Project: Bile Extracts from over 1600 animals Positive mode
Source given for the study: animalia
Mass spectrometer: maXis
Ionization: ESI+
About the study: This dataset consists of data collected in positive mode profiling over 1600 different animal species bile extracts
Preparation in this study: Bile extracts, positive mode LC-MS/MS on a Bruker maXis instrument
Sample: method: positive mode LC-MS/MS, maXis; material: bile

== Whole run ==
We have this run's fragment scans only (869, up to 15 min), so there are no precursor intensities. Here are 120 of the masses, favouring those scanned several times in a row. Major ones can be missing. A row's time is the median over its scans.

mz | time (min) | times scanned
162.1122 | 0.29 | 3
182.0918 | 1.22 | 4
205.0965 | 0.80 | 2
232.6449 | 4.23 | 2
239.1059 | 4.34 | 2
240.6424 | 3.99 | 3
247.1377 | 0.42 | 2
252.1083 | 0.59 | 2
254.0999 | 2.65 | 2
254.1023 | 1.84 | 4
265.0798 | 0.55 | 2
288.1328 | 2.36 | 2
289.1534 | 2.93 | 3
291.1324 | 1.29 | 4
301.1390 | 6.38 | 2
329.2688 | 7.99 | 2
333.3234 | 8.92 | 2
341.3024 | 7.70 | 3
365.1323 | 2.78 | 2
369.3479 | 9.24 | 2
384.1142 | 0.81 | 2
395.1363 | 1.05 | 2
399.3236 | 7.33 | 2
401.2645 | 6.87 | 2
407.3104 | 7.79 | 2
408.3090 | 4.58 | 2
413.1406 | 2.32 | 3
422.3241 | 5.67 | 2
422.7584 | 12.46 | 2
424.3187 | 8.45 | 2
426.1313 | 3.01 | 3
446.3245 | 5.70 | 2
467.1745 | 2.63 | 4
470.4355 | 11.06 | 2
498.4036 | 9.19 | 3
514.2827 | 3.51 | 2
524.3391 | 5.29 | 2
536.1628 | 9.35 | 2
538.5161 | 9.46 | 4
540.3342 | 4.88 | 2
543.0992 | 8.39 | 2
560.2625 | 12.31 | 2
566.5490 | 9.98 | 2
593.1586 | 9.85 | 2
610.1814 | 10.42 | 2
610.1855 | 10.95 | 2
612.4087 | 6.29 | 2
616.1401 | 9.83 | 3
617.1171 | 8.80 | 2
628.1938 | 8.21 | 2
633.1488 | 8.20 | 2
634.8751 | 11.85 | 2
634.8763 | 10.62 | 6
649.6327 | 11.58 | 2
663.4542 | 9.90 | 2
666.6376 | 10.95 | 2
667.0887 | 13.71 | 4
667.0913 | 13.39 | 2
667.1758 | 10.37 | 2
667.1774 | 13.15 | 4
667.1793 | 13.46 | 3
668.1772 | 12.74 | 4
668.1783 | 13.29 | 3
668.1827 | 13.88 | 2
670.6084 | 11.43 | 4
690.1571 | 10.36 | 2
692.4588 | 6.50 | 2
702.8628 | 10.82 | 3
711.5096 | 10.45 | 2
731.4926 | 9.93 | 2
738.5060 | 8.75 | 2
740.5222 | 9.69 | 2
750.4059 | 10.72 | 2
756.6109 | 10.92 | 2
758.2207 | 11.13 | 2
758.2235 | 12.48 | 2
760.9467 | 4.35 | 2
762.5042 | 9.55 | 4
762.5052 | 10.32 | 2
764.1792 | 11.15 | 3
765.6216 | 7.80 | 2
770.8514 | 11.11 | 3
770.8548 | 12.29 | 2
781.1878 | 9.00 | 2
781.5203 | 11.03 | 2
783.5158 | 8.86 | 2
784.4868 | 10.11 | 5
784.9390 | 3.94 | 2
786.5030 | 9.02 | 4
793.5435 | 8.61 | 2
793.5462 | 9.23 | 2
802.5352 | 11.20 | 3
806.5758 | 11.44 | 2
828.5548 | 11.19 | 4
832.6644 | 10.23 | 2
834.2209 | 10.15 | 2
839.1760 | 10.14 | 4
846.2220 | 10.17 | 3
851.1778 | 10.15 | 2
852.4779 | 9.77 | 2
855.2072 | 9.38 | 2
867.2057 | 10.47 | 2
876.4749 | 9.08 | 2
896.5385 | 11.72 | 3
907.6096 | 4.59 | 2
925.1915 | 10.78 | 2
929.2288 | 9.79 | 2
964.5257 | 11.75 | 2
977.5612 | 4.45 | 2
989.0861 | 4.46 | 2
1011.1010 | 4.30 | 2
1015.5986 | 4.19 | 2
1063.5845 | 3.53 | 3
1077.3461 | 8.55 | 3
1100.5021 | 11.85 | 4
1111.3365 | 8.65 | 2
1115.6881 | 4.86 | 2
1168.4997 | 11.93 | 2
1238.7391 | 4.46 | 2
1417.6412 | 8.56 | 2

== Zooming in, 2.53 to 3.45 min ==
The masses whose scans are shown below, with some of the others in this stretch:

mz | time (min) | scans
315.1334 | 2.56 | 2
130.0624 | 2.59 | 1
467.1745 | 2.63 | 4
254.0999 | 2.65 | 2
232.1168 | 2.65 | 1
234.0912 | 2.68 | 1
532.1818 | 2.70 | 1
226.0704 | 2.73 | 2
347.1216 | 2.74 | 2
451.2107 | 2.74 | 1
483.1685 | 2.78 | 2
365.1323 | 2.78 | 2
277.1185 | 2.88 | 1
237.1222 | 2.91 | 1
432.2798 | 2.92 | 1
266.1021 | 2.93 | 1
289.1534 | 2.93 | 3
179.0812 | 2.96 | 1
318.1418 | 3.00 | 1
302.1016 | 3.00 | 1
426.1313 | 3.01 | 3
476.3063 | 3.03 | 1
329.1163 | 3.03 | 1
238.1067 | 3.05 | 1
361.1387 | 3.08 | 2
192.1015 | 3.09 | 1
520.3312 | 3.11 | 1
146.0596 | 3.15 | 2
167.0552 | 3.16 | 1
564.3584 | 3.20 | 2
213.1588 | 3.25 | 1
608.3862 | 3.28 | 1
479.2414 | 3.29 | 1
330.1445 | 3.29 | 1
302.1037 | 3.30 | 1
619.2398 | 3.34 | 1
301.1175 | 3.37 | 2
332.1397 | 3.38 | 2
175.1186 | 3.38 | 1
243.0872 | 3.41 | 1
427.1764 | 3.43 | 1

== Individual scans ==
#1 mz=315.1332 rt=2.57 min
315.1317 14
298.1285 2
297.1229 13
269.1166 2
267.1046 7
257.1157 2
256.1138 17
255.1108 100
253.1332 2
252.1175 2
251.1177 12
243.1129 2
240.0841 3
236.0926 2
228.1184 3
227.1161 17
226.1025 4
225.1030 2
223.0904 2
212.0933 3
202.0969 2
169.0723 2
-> Ion C17H19N2O4+, likely [M+H]+ of C17H18N2O4; structure open.
Annotated peaks: 315.1317: precursor | 297.1229: C17H17N2O3+ (H2O lost) | 255.1108: C15H15N2O2+ (C2H4O2 lost) | 251.1177: C16H15N2O+ (CH2O2 + H2O lost) | 227.1161: C14H15N2O+ (C3H4O3 lost)
Chance of each structure for C17H18N2O4 [M+H]+: DMCM, CCc1c(C(=O)OC)ncc2[nH]c3cc(OC)c(OC)cc3c12, p=0.17 | something else, p=0.83

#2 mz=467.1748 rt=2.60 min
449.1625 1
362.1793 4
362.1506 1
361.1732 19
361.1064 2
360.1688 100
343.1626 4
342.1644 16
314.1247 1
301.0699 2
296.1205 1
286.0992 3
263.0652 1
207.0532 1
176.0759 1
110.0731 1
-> Ion C21H28FN4O5S+, likely [M+H]+ of C21H27FN4O5S; structure open.
Annotated peaks: 360.1688: C19H23FN3O3+
Chance of each structure for C21H27FN4O5S [M+H]+: CCN1CCN(c2cc3c(cc2F)c(=O)c(C(=O)NCCS(=O)(=O)O)cn3C2CC2)CC1 (in silico), p=0.17 | something else, p=0.83

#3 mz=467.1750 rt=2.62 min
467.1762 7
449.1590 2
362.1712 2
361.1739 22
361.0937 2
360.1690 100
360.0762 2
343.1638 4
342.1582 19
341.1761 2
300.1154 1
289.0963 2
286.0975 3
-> Ion C21H28FN4O5S+, likely [M+H]+ of C21H27FN4O5S; structure open.
Annotated peaks: 467.1762: precursor | 360.1690: C19H23FN3O3+ | 342.1582: C19H21FN3O2+
Chance of each structure for C21H27FN4O5S [M+H]+: CCN1CCN(c2cc3c(cc2F)c(=O)c(C(=O)NCCS(=O)(=O)O)cn3C2CC2)CC1 (in silico), p=0.17 | something else, p=0.83

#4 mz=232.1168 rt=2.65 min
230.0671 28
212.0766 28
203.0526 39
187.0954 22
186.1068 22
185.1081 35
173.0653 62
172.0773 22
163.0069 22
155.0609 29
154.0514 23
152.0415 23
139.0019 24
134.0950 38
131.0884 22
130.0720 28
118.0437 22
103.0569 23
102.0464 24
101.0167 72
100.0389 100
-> Mass differences fit CH3NO to 187.0954. Low-mass fragments fit 100.0389 C4H6NO2+.

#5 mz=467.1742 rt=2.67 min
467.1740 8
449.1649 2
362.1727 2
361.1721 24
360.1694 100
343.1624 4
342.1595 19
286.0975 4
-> Ion C21H28FN4O5S+, likely [M+H]+ of C21H27FN4O5S; structure open.
Annotated peaks: 467.1740: precursor | 360.1694: C19H23FN3O3+
Chance of each structure for C21H27FN4O5S [M+H]+: CCN1CCN(c2cc3c(cc2F)c(=O)c(C(=O)NCCS(=O)(=O)O)cn3C2CC2)CC1 (in silico), p=0.17 | something else, p=0.83

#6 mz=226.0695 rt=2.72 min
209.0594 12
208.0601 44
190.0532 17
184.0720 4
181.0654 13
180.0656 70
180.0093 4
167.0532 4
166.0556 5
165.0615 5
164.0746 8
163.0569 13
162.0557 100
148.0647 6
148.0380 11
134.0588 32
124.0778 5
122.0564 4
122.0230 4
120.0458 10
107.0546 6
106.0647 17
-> Ion C10H12NO5+, likely [M+H]+ of C10H11NO5; structure open. A better scan would help confirm this.
Annotated peaks: 208.0601: C10H10NO4+ (H2O lost) | 180.0656: C9H10NO3+ (CH2O2 lost) | 148.0380: C8H6NO2+ (C2H6O3 lost) | 134.0588: C8H8NO+ (C2H4O4 lost) | 122.0230: C6H4NO2+ | 106.0647: C7H8N+

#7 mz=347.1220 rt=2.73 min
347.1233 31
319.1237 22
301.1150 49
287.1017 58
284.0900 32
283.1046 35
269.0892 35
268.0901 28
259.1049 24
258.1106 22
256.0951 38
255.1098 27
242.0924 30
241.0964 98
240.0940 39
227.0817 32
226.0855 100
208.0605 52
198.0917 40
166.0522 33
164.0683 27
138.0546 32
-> Ion C17H19N2O6+, likely [M+H]+ of C17H18N2O6; structure open.
Annotated peaks: 347.1233: precursor | 301.1150: C16H17N2O4+ (CH2O2 lost) | 287.1017: C15H15N2O4+ (C2H4O2 lost) | 284.0900: C16H14NO4+ (CH5NO2 lost) | 283.1046: C16H15N2O3+ (CH2O2 + H2O lost) | 269.0892: C15H13N2O3+ (C2H6O3 lost) | 259.1049: C14H15N2O3+ (C3H4O3 lost) | 258.1106: C15H16NO3+ (C2H3NO3 lost) | 256.0951: C15H14NO3+ (C2H5NO3 lost) | 255.1098: C15H15N2O2+ (C2H4O4 lost) | 242.0924: C15H14O3+• | 241.0964: C14H13N2O2+ | 227.0817: C13H11N2O2+ | 226.0855: C14H12NO2+ | 208.0605: C10H10NO4+ | 198.0917: C13H12NO+ | 166.0522: C11H6N2+• | 138.0546: C7H8NO2+

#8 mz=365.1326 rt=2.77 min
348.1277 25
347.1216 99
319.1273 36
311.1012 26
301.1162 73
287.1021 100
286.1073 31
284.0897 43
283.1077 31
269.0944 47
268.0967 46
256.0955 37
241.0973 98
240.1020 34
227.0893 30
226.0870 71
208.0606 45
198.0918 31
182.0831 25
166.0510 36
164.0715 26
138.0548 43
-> Ion C17H21N2O7+, likely [M+H]+ of C17H20N2O7; structure open.
Annotated peaks: 347.1216: C17H19N2O6+ (H2O lost) | 319.1273: C16H19N2O5+ (CH2O2 lost) | 311.1012: C17H15N2O4+ (3 H2O lost) | 301.1162: C16H17N2O4+ (CH2O2 + H2O lost) | 287.1021: C15H15N2O4+ (C2H6O3 lost) | 286.1073: C16H16NO4+ (CH5NO3 lost) | 284.0897: C16H14NO4+ | 283.1077: C16H15N2O3+ | 268.0967: C16H14NO3+ | 256.0955: C15H14NO3+ | 241.0973: C14H13N2O2+ | 240.1020: C15H14NO2+ | 208.0606: C10H10NO4+ | 198.0918: C13H12NO+ | 182.0831: C12H10N2+• | 166.0510: C11H6N2+• | 138.0548: C7H8NO2+

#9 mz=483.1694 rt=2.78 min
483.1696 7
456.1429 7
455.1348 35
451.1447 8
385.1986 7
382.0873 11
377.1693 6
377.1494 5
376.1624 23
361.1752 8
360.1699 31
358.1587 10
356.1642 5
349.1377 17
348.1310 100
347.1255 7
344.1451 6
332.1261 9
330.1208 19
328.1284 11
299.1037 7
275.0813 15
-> Ranked ion formulas (unconfirmed): C22H32N2O6PS+ 0.20. Mass differences fit C2H4 to 455.1348.

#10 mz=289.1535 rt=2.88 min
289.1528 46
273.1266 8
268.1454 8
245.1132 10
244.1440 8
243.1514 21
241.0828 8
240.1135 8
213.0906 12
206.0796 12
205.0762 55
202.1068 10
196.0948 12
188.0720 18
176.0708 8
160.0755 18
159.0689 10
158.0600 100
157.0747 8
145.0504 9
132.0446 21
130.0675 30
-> Ion C16H21N2O3+, likely [M+H]+ of C16H20N2O3; structure open.
Annotated peaks: 213.0906: C14H13O2+ (C2H8N2O lost) | 205.0762: C14H9N2+ | 196.0948: C10H14NO3+ (C6H7N lost) | 176.0708: C10H10NO2+ | 160.0755: C10H10NO+ | 158.0600: C10H8NO+ | 157.0747: C10H9N2+ | 132.0446: C8H6NO+

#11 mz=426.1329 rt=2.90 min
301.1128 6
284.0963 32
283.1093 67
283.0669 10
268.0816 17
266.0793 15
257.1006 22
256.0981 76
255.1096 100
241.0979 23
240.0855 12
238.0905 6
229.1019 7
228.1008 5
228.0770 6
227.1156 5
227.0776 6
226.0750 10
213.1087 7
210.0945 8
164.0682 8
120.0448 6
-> Ranked ion formulas (unconfirmed): C18H24N3O7S+ 0.12.

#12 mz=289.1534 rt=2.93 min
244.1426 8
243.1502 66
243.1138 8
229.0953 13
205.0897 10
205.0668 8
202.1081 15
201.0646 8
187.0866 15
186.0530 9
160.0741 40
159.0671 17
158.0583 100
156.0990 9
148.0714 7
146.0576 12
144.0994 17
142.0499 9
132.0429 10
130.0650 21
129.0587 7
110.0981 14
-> Ion C16H21N2O3+, likely [M+H]+ of C16H20N2O3; structure open.
Annotated peaks: 229.0953: C13H13N2O2+ (C3H8O lost) | 202.1081: C12H14N2O+• | 201.0646: C11H9N2O2+ (C5H12O lost) | 187.0866: C11H11N2O+ | 186.0530: C11H8NO2+ | 160.0741: C10H10NO+ | 159.0671: C10H9NO+• | 158.0583: C10H8NO+ | 142.0499: C6H8NO3+ | 132.0429: C8H6NO+ | 130.0650: C9H8N+
Chance of each structure for C16H20N2O3 [M+H]+: O=C(O)C(Cc1c[nH]c2ccc(O)cc12)NC1CCCC1, p=0.18 | Indole-3-acetyl-L-leucine, CC(C)CC(NC(=O)Cc1c[nH]c2ccccc12)C(=O)O, p=0.05 | CC(C)=CCNC(Cc1c[nH]c2ccc(O)cc12)C(=O)O, p=0.03 | something else, p=0.74

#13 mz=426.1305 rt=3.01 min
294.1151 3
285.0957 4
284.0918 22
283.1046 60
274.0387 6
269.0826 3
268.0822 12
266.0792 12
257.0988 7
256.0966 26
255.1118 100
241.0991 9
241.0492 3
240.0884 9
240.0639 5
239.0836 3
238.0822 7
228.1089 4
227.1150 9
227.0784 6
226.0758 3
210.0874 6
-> Ranked ion formulas (unconfirmed): C18H24N3O7S+ 0.11.

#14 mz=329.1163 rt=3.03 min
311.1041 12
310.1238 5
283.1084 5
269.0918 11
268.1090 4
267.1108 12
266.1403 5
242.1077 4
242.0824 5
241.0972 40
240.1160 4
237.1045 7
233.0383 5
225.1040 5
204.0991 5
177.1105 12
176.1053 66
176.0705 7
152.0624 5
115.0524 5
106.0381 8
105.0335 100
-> Ion C14H21N2O5S+, likely [M+H]+ of C14H20N2O5S; structure open.
Annotated peaks: 311.1041: C14H19N2O4S+ (H2O lost) | 283.1084: C13H19N2O3S+ (CH2O2 lost) | 242.0824: C11H16NO3S+ (C3H5NO2 lost) | 241.0972: C14H13N2O2+ | 237.1045: C12H17N2OS+ (C2H4O4 lost) | 233.0383: C11H9N2O2S+ | 225.1040: C11H17N2OS+ | 176.1053: C11H14NO+ | 176.0705: C10H10NO2+ | 105.0335: C7H5O+

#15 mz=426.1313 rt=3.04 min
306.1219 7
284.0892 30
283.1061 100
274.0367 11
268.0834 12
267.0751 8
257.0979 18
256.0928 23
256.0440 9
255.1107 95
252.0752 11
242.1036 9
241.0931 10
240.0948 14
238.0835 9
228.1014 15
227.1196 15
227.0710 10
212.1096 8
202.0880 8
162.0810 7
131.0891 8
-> Ranked ion formulas (unconfirmed): C18H24N3O7S+ 0.22.

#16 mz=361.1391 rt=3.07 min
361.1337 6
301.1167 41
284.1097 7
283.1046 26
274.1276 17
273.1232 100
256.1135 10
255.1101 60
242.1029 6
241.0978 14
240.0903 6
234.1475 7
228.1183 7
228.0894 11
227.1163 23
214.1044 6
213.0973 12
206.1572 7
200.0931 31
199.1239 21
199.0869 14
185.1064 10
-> Ion C18H21N2O6+, likely [M+H]+ of C18H20N2O6; structure open.
Annotated peaks: 361.1337: precursor | 301.1167: C16H17N2O4+ (C2H4O2 lost) | 283.1046: C16H15N2O3+ (C2H6O3 lost) | 273.1232: C15H17N2O3+ (C3H4O3 lost) | 255.1101: C15H15N2O2+ | 228.0894: C13H12N2O2+• | 227.1163: C14H15N2O+ | 213.0973: C10H15NO4+• | 200.0931: C12H12N2O+• | 199.0869: C12H11N2O+ | 185.1064: C12H13N2+

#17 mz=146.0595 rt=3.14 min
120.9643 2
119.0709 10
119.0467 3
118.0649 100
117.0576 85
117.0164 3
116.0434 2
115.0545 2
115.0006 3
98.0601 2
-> The ion is C9H8NO+.
Annotated peaks: 118.0649: C8H8N+ (CO lost) | 117.0576: C8H7N+•

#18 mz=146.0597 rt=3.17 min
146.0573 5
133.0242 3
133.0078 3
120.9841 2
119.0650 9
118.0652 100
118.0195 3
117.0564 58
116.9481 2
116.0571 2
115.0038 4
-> The ion is C9H8NO+.
Annotated peaks: 118.0652: C8H8N+ (CO lost) | 117.0564: C8H7N+•

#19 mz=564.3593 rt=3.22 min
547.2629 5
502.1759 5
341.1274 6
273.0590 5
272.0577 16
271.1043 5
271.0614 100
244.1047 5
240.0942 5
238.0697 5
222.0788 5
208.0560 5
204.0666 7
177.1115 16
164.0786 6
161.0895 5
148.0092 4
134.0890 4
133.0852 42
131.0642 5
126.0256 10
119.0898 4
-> The ion is C24H54NO13+. A better scan would help confirm this.

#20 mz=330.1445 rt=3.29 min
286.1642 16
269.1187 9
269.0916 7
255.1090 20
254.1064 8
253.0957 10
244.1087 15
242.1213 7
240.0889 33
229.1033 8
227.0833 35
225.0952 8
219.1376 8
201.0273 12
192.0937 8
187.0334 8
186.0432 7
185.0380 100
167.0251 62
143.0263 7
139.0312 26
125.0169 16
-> Unknown.

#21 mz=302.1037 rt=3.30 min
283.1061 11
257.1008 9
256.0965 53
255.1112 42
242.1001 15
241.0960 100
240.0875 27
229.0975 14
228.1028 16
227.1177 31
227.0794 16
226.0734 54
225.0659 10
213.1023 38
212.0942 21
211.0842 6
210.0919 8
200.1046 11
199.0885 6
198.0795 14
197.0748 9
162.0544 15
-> Ion formula probably C16H16NO5+.

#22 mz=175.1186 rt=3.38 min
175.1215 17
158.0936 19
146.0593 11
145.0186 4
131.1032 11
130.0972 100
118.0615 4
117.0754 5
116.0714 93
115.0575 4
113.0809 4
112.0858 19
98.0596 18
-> [M+H]+ of C6H14N4O2; probably Arginine, NC(N)=NCCCC(N)C(=O)O or a near isomer.
Annotated peaks: 130.0972: C5H12N3O+ (CH3NO lost) | 112.0858: C5H10N3+ (CH5NO2 lost) | 98.0596: C5H8NO+ (CH7N3O lost)
Chance of each structure for C6H14N4O2 [M+H]+: Arginine, NC(N)=NCCCC(N)C(=O)O, p=0.44 | something else, p=0.56

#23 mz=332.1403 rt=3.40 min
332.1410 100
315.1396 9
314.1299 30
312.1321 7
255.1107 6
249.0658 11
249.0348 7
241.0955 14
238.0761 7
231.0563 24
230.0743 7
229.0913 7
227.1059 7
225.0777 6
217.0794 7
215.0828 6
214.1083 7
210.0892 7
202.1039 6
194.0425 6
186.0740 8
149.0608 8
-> Ion C17H19FN3O3+, likely [M+H]+ of C17H18FN3O3; structure open.
Annotated peaks: 332.1410: precursor | 314.1299: C17H17FN3O2+ (H2O lost) | 312.1321: C17H18N3O3+ (HF lost) | 255.1107: C15H15N2O2+ (C2H4FNO lost) | 249.0658: C12H10FN2O3+ (C5H9N lost) | 238.0761: C14H9FN3+ | 231.0563: C12H8FN2O2+ | 230.0743: C14H11FO2+• | 215.0828: C9H12FN2O3+ | 214.1083: C13H14N2O+• | 210.0892: C14H12NO+ | 149.0608: C6H10FO3+

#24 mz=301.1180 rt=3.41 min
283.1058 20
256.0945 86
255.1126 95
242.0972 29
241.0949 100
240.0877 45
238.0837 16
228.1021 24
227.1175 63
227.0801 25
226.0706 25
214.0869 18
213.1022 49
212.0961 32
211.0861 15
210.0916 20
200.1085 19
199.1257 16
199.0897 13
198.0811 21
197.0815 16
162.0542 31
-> Ion C16H17N2O4+, likely [M+H]+ of C16H16N2O4; structure open.
Annotated peaks: 283.1058: C16H15N2O3+ (H2O lost) | 256.0945: C15H14NO3+ (CH3NO lost) | 255.1126: C15H15N2O2+ (CH2O2 lost) | 241.0949: C14H13N2O2+ (C2H4O2 lost) | 240.0877: C14H12N2O2+• | 238.0837: C15H12NO2+ (CH5NO2 lost) | 228.1021: C14H14NO2+ (C2H3NO2 lost) | 227.1175: C14H15N2O+ (C2H2O3 lost) | 227.0801: C13H11N2O2+ (C3H6O2 lost) | 213.1022: C13H13N2O+ (C3H4O3 lost) | 211.0861: C13H11N2O+ (C3H6O3 lost) | 210.0916: C14H12NO+ (C2H5NO3 lost) | 197.0815: C13H11NO+• | 162.0542: C9H8NO2+

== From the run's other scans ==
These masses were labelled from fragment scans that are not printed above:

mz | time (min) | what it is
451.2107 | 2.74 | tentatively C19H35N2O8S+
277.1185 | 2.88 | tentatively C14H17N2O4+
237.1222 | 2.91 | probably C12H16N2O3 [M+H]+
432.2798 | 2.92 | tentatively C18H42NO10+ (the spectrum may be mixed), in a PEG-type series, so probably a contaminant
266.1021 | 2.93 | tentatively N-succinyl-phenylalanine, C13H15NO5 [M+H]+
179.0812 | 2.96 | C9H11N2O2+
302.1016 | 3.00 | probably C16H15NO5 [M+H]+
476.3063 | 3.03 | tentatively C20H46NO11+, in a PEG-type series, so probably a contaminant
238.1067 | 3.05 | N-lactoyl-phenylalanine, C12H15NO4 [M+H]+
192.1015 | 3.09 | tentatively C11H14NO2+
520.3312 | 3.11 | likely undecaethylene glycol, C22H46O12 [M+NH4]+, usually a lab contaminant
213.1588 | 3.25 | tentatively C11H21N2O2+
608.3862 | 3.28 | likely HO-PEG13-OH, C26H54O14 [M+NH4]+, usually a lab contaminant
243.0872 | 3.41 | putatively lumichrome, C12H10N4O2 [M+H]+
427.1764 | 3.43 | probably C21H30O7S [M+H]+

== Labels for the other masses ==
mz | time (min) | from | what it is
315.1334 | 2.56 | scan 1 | probably C17H18N2O4 [M+H]+
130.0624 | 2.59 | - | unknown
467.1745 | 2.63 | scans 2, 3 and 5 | probably C21H27FN4O5S [M+H]+
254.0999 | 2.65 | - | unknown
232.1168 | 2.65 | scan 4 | unknown
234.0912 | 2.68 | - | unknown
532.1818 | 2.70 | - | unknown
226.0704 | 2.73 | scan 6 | probably C10H11NO5 [M+H]+
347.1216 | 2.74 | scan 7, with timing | probably [M+H-H2O]+ of the molecule that gives 365.1323 (C17H20N2O7)
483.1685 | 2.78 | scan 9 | unknown
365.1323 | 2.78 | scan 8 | probably C17H20N2O7 [M+H]+
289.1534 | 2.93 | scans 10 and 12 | probably C16H20N2O3 [M+H]+
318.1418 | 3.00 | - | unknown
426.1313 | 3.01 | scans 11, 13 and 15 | unknown
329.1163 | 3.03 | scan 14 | probably C14H20N2O5S [M+H]+
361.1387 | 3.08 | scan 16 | probably C18H20N2O6 [M+H]+
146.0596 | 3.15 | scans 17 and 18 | C9H8NO+
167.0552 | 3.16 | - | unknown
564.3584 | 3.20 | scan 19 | probably C24H54NO13+, in a PEG-type series, so probably a contaminant
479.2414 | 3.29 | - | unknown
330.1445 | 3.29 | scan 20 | unknown
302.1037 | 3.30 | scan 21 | tentatively C16H16NO5+
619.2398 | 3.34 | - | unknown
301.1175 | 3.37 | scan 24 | probably C16H16N2O4 [M+H]+
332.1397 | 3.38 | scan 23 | probably C17H18FN3O3 [M+H]+
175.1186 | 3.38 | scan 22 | likely Arginine or an isomer, C6H14N4O2 [M+H]+

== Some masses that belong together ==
- At 2.78 min, 2 masses probably come from one molecule, C17H20N2O7: 365.1323 [M+H]+ and 347.1216 [M+H-H2O]+.